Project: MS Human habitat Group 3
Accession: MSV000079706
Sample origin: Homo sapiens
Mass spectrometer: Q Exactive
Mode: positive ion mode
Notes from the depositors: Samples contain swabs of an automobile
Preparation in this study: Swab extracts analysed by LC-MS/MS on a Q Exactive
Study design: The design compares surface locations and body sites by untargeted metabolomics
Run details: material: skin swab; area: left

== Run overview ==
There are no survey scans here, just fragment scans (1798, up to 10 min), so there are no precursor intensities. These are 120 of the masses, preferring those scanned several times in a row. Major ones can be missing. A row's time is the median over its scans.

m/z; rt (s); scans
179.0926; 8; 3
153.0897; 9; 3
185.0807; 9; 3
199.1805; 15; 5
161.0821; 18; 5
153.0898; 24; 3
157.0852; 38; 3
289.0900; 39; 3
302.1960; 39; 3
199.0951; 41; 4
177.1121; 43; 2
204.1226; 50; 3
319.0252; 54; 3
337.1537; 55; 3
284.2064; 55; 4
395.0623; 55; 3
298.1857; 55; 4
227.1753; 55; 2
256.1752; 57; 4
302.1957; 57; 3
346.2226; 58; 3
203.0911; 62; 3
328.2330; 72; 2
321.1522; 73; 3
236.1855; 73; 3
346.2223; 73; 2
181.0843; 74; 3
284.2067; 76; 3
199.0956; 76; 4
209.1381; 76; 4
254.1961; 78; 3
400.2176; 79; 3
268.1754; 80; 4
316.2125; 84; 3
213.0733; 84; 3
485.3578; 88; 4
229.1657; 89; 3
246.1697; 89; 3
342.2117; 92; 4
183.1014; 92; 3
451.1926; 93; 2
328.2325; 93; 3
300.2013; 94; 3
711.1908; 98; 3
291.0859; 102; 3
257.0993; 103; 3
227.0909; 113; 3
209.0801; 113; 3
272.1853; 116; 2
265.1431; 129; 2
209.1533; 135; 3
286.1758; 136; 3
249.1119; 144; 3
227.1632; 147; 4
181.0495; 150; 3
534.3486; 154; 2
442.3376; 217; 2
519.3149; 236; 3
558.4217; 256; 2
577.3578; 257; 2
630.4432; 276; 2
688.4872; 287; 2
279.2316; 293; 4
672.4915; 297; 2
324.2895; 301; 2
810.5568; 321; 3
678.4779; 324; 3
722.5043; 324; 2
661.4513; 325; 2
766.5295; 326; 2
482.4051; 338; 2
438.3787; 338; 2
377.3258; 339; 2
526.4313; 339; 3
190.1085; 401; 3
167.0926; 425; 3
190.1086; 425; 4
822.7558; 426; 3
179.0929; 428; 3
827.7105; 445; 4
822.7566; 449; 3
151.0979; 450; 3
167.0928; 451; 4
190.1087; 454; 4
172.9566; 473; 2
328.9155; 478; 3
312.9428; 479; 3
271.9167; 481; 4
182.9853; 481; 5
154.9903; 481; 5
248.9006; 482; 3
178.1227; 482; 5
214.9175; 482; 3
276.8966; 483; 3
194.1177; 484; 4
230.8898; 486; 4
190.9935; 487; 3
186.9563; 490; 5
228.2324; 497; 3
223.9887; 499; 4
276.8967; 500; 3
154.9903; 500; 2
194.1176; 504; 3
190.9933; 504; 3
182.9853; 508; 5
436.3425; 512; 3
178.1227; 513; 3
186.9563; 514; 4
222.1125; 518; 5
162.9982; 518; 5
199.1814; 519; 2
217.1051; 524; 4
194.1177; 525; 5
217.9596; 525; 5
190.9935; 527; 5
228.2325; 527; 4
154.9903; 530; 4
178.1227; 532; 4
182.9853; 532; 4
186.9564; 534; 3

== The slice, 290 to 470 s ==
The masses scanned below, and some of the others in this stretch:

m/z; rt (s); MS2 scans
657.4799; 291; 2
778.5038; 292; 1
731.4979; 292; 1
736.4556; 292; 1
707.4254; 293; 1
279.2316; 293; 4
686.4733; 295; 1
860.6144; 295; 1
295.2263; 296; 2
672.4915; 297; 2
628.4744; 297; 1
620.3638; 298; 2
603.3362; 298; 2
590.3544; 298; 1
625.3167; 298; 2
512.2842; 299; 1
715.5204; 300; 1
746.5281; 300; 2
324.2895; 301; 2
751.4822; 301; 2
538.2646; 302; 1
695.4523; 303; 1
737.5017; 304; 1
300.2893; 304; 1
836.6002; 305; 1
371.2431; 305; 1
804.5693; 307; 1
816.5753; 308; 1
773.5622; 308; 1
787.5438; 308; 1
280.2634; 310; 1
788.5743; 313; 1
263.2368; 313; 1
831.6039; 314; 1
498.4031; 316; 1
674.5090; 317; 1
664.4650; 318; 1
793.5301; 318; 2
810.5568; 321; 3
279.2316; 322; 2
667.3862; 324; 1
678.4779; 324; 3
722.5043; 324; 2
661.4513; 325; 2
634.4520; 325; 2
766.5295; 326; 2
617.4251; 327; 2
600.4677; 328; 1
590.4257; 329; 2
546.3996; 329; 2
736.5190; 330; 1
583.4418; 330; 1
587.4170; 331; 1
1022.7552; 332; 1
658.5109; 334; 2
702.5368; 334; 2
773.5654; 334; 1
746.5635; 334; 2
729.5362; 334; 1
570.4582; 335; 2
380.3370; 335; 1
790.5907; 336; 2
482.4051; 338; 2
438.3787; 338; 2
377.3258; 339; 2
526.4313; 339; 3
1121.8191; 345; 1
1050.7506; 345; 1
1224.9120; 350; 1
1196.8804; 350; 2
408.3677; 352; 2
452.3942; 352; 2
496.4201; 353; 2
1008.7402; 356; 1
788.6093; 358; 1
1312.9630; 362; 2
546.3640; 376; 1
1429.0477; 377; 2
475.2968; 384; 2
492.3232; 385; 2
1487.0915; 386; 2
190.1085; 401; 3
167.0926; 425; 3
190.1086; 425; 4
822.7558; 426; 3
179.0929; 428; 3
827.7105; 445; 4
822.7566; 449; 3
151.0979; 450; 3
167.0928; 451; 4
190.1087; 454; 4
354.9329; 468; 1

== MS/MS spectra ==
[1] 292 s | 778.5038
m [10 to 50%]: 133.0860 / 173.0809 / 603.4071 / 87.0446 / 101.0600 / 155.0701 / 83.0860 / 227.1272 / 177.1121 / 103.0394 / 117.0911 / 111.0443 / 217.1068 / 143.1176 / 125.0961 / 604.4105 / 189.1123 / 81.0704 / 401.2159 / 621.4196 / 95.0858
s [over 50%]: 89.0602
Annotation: Small ions: 103.0394 C4H7O3+, 101.0600 C5H9O2+, 89.0602 C4H9O2+, 87.0446 C4H7O2+, 83.0860 C6H11+. Formula: undetermined. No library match.

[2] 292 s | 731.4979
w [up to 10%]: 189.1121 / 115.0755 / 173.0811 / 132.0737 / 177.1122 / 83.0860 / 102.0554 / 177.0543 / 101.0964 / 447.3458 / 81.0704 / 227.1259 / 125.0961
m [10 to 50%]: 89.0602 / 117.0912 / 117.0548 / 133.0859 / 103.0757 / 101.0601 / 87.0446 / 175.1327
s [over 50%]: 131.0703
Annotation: Small ions: 131.0703 C6H11O3+, 117.0912 C6H13O2+, 117.0548 C5H9O3+, 103.0757 C5H11O2+, 89.0602 C4H9O2+. Formula: undetermined. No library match.

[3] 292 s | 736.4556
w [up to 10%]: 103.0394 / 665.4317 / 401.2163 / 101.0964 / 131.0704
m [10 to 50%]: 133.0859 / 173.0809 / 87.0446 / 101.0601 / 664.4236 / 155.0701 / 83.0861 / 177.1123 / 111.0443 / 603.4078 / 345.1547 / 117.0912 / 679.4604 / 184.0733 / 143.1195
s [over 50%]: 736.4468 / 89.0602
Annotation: Small ions: 111.0443 C6H7O2+, 101.0601 C5H9O2+, 89.0602 C4H9O2+, 87.0446 C4H7O2+, 83.0861 C6H11+. Formula: undetermined. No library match.

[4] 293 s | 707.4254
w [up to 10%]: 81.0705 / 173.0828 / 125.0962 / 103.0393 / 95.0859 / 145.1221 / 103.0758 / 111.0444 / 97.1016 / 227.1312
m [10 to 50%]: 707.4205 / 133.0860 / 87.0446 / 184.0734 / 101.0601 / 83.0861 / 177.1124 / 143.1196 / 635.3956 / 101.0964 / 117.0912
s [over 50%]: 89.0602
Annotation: Small ions: 101.0964 C6H13O+, 101.0601 C5H9O2+, 89.0602 C4H9O2+, 87.0446 C4H7O2+, 83.0861 C6H11+. Formula: undetermined. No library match.

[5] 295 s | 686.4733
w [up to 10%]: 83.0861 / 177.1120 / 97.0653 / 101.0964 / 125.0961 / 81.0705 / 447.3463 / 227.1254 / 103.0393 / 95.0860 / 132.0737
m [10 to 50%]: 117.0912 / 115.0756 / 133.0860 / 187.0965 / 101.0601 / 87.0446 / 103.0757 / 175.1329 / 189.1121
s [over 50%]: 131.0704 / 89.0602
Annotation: Small ions: 131.0704 C6H11O3+, 117.0912 C6H13O2+, 115.0756 C6H11O2+, 101.0601 C5H9O2+, 89.0602 C4H9O2+. Formula: undetermined. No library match.

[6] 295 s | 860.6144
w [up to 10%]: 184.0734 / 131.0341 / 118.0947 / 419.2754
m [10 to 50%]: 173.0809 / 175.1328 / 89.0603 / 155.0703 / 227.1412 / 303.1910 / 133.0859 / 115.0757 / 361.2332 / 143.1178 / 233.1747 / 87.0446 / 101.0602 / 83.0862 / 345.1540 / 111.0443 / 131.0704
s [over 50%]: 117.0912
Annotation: Small ions: 155.0703 C8H11O3+, 143.1178 C7H15N2O+, 117.0912 C6H13O2+, 115.0757 C6H11O2+, 89.0603 C4H9O2+. Formula: undetermined. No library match.

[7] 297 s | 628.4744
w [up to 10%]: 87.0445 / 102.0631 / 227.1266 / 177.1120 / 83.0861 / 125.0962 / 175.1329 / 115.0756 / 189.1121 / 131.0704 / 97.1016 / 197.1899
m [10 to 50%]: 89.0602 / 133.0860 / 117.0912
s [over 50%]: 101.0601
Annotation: Small ions: 117.0912 C6H13O2+, 101.0601 C5H9O2+, 89.0602 C4H9O2+, 87.0445 C4H7O2+, 83.0861 C6H11+. Formula: undetermined. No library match.

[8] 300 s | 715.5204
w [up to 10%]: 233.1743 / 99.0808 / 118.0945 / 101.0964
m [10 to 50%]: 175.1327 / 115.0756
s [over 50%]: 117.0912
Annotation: Assigned product ions: 175.1327 C9H19O3+, 117.0912 C6H13O2+, 115.0756 C6H11O2+. Tentatively PPG (12), CC(O)COC(C)COC(C)COC(C)COC(C)COC(C)COC(C)COC(C)COC(C)COC(C)COC(C)COC(C)CO (C36H74O13, [M+H]+). Class: Organooxygen compounds.
Ranked candidates for C36H74O13 [M+H]+:
0.69 PPG (12), CC(O)COC(C)COC(C)COC(C)COC(C)COC(C)COC(C)COC(C)COC(C)COC(C)COC(C)COC(C)CO
0.31 something else

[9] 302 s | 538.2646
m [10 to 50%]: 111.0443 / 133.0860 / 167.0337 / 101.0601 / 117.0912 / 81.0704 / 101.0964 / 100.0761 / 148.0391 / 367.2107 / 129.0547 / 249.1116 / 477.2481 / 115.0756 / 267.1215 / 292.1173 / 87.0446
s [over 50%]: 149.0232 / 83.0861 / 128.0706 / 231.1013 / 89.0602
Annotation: Fragments: 149.0232 C8H5O3+, 128.0706 C6H10NO2+, 83.0861 C6H11+. Precursor ion composition C27H40NO10+; no structure assigned.

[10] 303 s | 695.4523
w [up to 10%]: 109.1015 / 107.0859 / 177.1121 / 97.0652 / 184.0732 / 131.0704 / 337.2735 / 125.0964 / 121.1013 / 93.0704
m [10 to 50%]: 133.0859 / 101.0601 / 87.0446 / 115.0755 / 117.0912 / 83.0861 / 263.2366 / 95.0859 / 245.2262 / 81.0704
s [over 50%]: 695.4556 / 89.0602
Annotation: Ion formula probably C33H68NaO13+. Another ion of the same compound would help confirm this.

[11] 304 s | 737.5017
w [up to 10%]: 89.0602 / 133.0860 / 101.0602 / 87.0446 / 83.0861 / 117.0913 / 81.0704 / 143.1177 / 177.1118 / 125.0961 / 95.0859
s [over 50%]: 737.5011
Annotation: Appears at about the same time as scan 8, and together they fit one molecule, C36H74O13, as [M+H]+ there and [M+Na]+ here. Tentatively PPG (12), CC(O)COC(C)COC(C)COC(C)COC(C)COC(C)COC(C)COC(C)COC(C)COC(C)COC(C)COC(C)CO (C36H74O13, [M+Na]+). Class: Organooxygen compounds. Another ion of the same compound would help confirm this.

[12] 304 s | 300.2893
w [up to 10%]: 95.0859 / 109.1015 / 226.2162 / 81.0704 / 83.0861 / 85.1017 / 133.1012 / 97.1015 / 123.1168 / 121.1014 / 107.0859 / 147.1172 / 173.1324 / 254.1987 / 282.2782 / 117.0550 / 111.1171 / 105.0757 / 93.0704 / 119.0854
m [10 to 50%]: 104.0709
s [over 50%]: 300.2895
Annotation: Ion formula C18H38NO2+; adduct and structure open.

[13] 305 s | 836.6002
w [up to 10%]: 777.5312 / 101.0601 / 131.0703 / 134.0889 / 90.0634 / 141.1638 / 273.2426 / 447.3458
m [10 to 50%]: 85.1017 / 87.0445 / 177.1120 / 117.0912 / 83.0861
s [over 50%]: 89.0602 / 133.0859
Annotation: Small ions: 117.0912 C6H13O2+, 89.0602 C4H9O2+, 87.0445 C4H7O2+, 85.1017 C6H13+, 83.0861 C6H11+. Formula: undetermined. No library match.

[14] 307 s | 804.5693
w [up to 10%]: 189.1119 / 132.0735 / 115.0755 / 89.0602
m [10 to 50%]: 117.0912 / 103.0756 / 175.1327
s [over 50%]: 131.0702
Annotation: Fragment formulas: 189.1119 C9H17O4+, 175.1327 C9H19O3+, 131.0702 C6H11O3+, 117.0912 C6H13O2+, 115.0755 C6H11O2+, 103.0756 C5H11O2+. C39H82NO15+; most likely C39H78O15 as [M+NH4]+. No structure assigned.
Ranked candidates for C39H78O15 [M+NH4]+:
0.07 CC(O)COC(C)COC(C)COC(C)COC(C)COC(C)COC(C)COC(C)COC(C)COC(C)COC(C)COC(C)COC(C)C(=O)O (in silico)
0.06 CC(O)COC(C)COC(C)COC(C)COC(C)COC(C)COC(C)COC(C)COC(C)COC(C)COC(C)COC(C)COCCC(=O)O
0.87 something else

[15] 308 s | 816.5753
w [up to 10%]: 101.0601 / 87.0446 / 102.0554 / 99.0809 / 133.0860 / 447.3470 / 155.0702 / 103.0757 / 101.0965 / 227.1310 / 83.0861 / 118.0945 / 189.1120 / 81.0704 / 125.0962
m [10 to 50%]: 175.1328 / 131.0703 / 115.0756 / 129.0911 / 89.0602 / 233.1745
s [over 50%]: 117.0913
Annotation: Small ions: 131.0703 C6H11O3+, 129.0911 C7H13O2+, 117.0913 C6H13O2+, 115.0756 C6H11O2+, 89.0602 C4H9O2+. Formula: undetermined. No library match.

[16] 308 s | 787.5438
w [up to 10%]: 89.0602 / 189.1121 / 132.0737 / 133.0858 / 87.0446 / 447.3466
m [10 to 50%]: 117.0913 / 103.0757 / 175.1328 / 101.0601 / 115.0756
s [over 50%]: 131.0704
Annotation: Appears at about the same time as scan 14, and the two masses fit one molecule, C39H78O15, as [M+NH4]+ there and [M+H]+ here. Without that clue: Small ions: 131.0704 C6H11O3+, 117.0913 C6H13O2+, 115.0756 C6H11O2+, 103.0757 C5H11O2+, 101.0601 C5H9O2+. Formula: undetermined. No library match.

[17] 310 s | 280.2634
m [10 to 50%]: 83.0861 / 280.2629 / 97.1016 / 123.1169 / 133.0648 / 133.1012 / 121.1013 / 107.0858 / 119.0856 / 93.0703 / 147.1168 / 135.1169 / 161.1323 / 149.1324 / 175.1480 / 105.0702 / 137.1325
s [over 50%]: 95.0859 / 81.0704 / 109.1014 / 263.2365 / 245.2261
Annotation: Precursor loses NH3 to 263.2365, H2O + NH3 to 245.2261. Fragments: 245.2261 C18H29+, 109.1014 C8H13+, 95.0859 C7H11+, 81.0704 C6H9+. Probably FA 18:2 amide, C18H33NO, as [M+H]+.

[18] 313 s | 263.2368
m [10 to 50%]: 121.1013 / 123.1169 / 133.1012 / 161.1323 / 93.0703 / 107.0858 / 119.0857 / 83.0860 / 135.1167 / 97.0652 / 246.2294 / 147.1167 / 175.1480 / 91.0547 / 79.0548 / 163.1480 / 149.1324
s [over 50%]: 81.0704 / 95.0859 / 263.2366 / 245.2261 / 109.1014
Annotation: Comes out with scan 17, and the two masses fit one molecule, C18H33NO, as [M+H]+ there and [M+H-NH3]+ here. That would make the ion C18H31O+.

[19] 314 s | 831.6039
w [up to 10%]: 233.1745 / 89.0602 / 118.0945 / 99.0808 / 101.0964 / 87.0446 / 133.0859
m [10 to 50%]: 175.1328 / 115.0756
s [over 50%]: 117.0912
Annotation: Assigned product ions: 233.1745 C12H25O4+, 175.1328 C9H19O3+, 117.0912 C6H13O2+, 115.0756 C6H11O2+, 99.0808 C6H11O+, 89.0602 C4H9O2+. [M+H]+ of C42H86O15, probably CC(O)COC(C)COC(C)COC(C)COC(C)COC(C)COC(C)COC(C)COC(C)COC(C)COC(C)COC(C)COC(C)COC(C)CO. Class: Organooxygen compounds.
Ranked candidates for C42H86O15 [M+H]+:
0.74 CC(O)COC(C)COC(C)COC(C)COC(C)COC(C)COC(C)COC(C)COC(C)COC(C)COC(C)COC(C)COC(C)COC(C)CO
0.03 OCCCOCCCOCCCOCCCOCCCOCCCOCCCOCCCOCCCOCCCOCCCOCCCOCCCOCCCO
0.23 something else

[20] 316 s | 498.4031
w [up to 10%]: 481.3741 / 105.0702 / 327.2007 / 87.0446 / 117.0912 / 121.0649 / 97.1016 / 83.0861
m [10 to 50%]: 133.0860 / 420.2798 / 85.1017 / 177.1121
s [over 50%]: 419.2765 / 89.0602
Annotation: Small ions: 117.0912 C6H13O2+, 105.0702 C8H9+, 89.0602 C4H9O2+, 87.0446 C4H7O2+, 85.1017 C6H13+. Formula: undetermined. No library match.

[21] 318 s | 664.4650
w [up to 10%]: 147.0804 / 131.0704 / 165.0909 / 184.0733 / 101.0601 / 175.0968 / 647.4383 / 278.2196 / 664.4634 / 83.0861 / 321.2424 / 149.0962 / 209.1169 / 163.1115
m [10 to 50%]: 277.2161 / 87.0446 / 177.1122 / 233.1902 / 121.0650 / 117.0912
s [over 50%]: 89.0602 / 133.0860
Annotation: C34H66NO11+; most likely C34H62O11 as [M+NH4]+. No structure assigned.
Ranked candidates for C34H62O11 [M+NH4]+:
0.48 Oxtoxynol-10, CC(C)(C)CC(C)(C)c1ccc(OCCOCCOCCOCCOCCOCCOCCOCCOCCOCCO)cc1
0.10 CCCCCCCCc1ccc(OCCOCCOCCOCCOCCOCCOCCOCCOCCOCCO)cc1
0.42 something else

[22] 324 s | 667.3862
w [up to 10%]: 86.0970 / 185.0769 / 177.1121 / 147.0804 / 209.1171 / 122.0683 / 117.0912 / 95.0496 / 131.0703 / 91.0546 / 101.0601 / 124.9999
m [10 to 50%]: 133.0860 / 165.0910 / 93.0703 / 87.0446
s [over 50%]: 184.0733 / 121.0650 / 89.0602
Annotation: Small ions: 121.0650 C8H9O+, 93.0703 C7H9+, 89.0602 C4H9O2+, 87.0446 C4H7O2+, 86.0970 C5H12N+. Formula: undetermined. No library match.

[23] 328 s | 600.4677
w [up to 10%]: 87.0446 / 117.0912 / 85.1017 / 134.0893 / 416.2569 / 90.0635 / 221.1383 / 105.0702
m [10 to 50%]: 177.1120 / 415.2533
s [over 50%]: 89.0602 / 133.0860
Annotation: Peaks explained: 415.2533 C18H39O10+, 221.1383 C10H21O5+, 117.0912 C6H13O2+, 89.0602 C4H9O2+, 87.0446 C4H7O2+, 85.1017 C6H13+. [M+NH4]+ of C30H62O10; probably Polidocanol, CCCCCCCCCCCCOCCOCCOCCOCCOCCOCCOCCOCCOCCO or a near isomer. Class: Organooxygen compounds.

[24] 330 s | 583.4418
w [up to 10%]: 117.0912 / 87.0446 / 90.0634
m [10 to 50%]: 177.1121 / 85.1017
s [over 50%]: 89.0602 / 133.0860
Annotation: Comes out with scan 23, and the two masses fit one molecule, C30H62O10, as [M+NH4]+ there and [M+H]+ here. Assigned ions: 117.0912 C6H13O2+, 89.0602 C4H9O2+, 87.0446 C4H7O2+, 85.1017 C6H13+. Polidocanol, CCCCCCCCCCCCOCCOCCOCCOCCOCCOCCOCCOCCOCCO or a close isomer (C30H62O10, [M+H]+). Class: Organooxygen compounds.

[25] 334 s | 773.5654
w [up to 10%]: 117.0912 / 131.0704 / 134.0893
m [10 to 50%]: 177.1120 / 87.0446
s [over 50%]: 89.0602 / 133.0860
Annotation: Small ions: 131.0704 C6H11O3+, 117.0912 C6H13O2+, 89.0602 C4H9O2+, 87.0446 C4H7O2+. Formula: undetermined. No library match.

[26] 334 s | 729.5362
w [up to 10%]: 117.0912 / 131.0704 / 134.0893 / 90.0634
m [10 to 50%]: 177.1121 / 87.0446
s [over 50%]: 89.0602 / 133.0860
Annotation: Ion formula probably C37H77O13+. Class: Organooxygen compounds.

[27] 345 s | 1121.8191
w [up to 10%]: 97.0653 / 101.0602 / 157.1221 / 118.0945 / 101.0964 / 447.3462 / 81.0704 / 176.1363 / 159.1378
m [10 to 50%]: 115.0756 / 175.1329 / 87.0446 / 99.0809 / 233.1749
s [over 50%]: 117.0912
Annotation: Small ions: 117.0912 C6H13O2+, 115.0756 C6H11O2+, 99.0809 C6H11O+, 97.0653 C6H9O+, 87.0446 C4H7O2+. Formula: undetermined. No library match.

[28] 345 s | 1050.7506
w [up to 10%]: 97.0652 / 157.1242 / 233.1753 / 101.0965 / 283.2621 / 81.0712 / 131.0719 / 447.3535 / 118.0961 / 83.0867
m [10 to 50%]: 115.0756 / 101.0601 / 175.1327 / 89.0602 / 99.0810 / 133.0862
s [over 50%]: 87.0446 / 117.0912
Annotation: Small ions: 117.0912 C6H13O2+, 115.0756 C6H11O2+, 101.0601 C5H9O2+, 89.0602 C4H9O2+, 87.0446 C4H7O2+. Formula: undetermined. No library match.

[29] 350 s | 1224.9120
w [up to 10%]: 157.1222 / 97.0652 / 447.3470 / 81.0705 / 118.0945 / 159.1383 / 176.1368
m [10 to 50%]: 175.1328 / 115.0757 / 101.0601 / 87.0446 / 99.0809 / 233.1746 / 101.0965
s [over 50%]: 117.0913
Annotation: Ion formula probably C60H118N15O11+.

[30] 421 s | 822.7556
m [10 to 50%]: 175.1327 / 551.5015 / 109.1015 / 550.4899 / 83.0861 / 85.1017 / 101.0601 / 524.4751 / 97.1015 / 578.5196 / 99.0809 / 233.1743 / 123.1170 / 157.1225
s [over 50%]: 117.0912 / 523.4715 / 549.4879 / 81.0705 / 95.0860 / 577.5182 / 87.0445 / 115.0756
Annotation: Level 3: TG 48:1 | C51H96O6 | [M+NH4]+.

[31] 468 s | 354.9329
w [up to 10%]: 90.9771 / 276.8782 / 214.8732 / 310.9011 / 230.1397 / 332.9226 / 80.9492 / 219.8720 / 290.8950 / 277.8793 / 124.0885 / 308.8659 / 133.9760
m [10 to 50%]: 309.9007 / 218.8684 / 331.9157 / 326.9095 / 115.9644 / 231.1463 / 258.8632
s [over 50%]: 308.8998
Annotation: Likely inorganic or metal-containing ion.

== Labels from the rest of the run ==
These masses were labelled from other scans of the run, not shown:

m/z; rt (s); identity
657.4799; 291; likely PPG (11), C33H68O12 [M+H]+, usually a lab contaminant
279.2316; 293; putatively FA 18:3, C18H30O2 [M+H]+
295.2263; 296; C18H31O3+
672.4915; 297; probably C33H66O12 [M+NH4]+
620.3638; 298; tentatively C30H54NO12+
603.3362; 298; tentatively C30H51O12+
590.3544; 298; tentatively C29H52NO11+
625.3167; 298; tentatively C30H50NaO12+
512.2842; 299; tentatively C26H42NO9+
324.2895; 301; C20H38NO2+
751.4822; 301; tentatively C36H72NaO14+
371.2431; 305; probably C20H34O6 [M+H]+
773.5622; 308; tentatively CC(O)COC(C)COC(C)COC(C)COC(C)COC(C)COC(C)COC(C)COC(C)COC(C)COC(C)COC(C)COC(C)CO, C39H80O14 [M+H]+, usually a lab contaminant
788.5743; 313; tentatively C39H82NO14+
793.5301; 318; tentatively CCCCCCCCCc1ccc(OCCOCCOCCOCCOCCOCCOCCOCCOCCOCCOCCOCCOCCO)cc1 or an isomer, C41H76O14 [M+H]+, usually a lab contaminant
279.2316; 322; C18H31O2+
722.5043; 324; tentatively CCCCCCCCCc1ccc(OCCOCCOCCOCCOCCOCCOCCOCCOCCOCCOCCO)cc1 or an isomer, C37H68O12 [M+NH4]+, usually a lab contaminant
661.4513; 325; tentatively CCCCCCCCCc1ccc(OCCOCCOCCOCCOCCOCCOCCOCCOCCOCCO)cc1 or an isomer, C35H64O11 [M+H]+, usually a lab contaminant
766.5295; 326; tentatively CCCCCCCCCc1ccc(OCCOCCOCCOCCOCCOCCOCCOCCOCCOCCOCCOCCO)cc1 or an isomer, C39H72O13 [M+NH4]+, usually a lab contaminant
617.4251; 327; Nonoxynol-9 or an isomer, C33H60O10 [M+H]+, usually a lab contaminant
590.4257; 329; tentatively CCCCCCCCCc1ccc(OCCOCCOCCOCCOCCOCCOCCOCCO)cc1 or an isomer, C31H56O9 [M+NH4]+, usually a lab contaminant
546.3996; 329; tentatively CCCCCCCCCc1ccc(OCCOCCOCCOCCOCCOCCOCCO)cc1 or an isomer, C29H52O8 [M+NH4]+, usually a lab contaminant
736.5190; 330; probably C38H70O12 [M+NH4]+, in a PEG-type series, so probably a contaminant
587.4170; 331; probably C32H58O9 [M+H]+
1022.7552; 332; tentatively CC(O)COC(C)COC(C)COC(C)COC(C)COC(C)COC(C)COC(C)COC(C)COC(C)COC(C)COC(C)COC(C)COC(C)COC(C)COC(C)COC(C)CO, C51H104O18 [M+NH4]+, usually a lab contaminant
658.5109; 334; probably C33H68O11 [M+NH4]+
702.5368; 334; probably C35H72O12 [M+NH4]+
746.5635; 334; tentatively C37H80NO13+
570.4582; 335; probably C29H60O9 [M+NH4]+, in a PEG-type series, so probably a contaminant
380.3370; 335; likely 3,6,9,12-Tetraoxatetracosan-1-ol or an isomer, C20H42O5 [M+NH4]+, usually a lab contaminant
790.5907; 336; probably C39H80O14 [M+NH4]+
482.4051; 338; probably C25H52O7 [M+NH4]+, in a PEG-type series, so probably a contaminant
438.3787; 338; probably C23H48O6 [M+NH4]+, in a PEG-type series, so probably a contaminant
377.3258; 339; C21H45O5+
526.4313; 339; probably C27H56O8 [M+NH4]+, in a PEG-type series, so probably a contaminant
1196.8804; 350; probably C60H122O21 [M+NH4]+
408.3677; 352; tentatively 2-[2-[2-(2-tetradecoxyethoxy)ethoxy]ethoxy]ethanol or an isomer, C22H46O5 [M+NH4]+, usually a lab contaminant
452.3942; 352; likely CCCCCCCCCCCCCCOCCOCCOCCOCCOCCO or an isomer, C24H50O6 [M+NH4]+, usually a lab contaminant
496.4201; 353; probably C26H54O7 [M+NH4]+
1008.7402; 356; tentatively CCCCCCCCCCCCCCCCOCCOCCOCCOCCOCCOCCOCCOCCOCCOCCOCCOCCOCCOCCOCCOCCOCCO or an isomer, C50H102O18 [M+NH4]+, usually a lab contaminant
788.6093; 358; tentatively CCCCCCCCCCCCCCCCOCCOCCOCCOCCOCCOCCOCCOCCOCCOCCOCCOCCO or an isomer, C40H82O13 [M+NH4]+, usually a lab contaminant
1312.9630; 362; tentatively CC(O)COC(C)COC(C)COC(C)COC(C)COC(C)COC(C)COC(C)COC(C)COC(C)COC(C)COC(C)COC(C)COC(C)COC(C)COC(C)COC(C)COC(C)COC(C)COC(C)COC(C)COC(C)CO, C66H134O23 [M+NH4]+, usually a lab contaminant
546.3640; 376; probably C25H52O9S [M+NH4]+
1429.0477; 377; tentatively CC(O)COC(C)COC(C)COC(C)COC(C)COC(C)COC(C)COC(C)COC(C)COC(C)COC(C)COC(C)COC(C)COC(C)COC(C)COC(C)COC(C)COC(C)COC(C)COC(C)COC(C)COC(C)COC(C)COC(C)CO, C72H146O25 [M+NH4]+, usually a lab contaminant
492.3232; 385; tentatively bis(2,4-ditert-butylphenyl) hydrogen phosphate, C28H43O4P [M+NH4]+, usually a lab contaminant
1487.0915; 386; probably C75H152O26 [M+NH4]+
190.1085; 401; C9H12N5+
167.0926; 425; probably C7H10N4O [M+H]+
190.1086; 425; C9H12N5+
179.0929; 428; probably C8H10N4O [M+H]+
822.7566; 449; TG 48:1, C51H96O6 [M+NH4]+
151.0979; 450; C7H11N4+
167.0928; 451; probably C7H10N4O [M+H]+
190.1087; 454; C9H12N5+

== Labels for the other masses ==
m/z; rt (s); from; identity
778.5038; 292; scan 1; unknown
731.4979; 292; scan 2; unknown
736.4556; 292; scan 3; unknown
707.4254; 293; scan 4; unknown
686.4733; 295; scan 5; unknown
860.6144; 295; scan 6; unknown
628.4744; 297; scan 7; unknown
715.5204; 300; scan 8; tentatively PPG (12), C36H74O13 [M+H]+, usually a lab contaminant
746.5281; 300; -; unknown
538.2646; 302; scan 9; C27H40NO10+
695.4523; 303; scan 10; tentatively C33H68NaO13+
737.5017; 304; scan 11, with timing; probably [M+Na]+ of the molecule that gives 715.5204 (tentatively PPG (12)), usually a lab contaminant
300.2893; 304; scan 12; C18H38NO2+
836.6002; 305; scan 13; unknown
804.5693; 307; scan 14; probably C39H78O15 [M+NH4]+
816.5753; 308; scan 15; unknown
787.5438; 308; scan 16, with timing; probably [M+H]+ of the molecule that gives 804.5693 (C39H78O15)
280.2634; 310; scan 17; likely FA 18:2 amide, C18H33NO [M+H]+
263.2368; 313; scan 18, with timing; probably [M+H-NH3]+ of the molecule that gives 280.2634 (likely FA 18:2 amide)
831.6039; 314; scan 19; likely CC(O)COC(C)COC(C)COC(C)COC(C)COC(C)COC(C)COC(C)COC(C)COC(C)COC(C)COC(C)COC(C)COC(C)CO, C42H86O15 [M+H]+, usually a lab contaminant
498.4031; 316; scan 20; unknown
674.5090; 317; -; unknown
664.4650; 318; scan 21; probably C34H62O11 [M+NH4]+
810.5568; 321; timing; probably [M+NH4]+ of the molecule that gives 793.5301 (C41H76O14), usually a lab contaminant
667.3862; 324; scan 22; unknown
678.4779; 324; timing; probably [M+NH4]+ of the molecule that gives 661.4513 (C35H64O11), usually a lab contaminant
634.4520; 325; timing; probably [M+NH4]+ of the molecule that gives 617.4251 (Nonoxynol-9 or an isomer), usually a lab contaminant
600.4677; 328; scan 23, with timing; probably [M+NH4]+ of the molecule that gives 583.4418 (Polidocanol or an isomer), usually a lab contaminant
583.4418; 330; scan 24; Polidocanol or an isomer, C30H62O10 [M+H]+, usually a lab contaminant
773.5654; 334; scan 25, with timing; probably [M+H]+ of the molecule that gives 790.5907 (C39H80O14)
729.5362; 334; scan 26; tentatively C37H77O13+
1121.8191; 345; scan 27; unknown
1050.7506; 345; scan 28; unknown
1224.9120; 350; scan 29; tentatively C60H118N15O11+
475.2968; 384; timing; probably [M+H]+ of the molecule that gives 492.3232 (C28H43O4P), usually a lab contaminant
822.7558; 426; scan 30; TG 48:1, C51H96O6 [M+NH4]+
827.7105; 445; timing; probably [M+Na]+ of the molecule that gives 822.7566 (TG 48:1)
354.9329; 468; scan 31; probably an inorganic or metal-containing ion

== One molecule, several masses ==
- At 300 s, 2 masses probably come from one molecule, tentatively PPG (12) (C36H74O13), usually a lab contaminant: 715.5204 [M+H]+ and 737.5017 [M+Na]+.
- At 307 s, 2 masses probably come from one molecule, C39H78O15: 804.5693 [M+NH4]+ and 787.5438 [M+H]+.
- At 310 s, 2 masses probably come from one molecule, likely FA 18:2 amide (C18H33NO): 280.2634 [M+H]+ and 263.2368 [M+H-NH3]+.
- At 318 s, 2 masses probably come from one molecule, tentatively CCCCCCCCCc1ccc(OCCOCCOCCOCCOCCOCCOCCOCCOCCOCCOCCOCCOCCO)cc1 or an isomer (C41H76O14), usually a lab contaminant: 793.5301 [M+H]+ and 810.5568 [M+NH4]+.
- At 325 s, 2 masses probably come from one molecule, tentatively CCCCCCCCCc1ccc(OCCOCCOCCOCCOCCOCCOCCOCCOCCOCCO)cc1 or an isomer (C35H64O11), usually a lab contaminant: 661.4513 [M+H]+ and 678.4779 [M+NH4]+.
- At 327 s, 2 masses probably come from one molecule, Nonoxynol-9 or an isomer (C33H60O10), usually a lab contaminant: 617.4251 [M+H]+ and 634.4520 [M+NH4]+.
- At 330 s, 2 masses probably come from one molecule, Polidocanol or an isomer (C30H62O10), usually a lab contaminant: 583.4418 [M+H]+ and 600.4677 [M+NH4]+.
- At 336 s, 2 masses probably come from one molecule, C39H80O14: 790.5907 [M+NH4]+ and 773.5654 [M+H]+.
- At 385 s, 2 masses probably come from one molecule, tentatively bis(2,4-ditert-butylphenyl) hydrogen phosphate (C28H43O4P), usually a lab contaminant: 492.3232 [M+NH4]+ and 475.2968 [M+H]+.
- At 449 s, 2 masses probably come from one molecule, TG 48:1 (C51H96O6): 822.7566 [M+NH4]+ and 827.7105 [M+Na]+.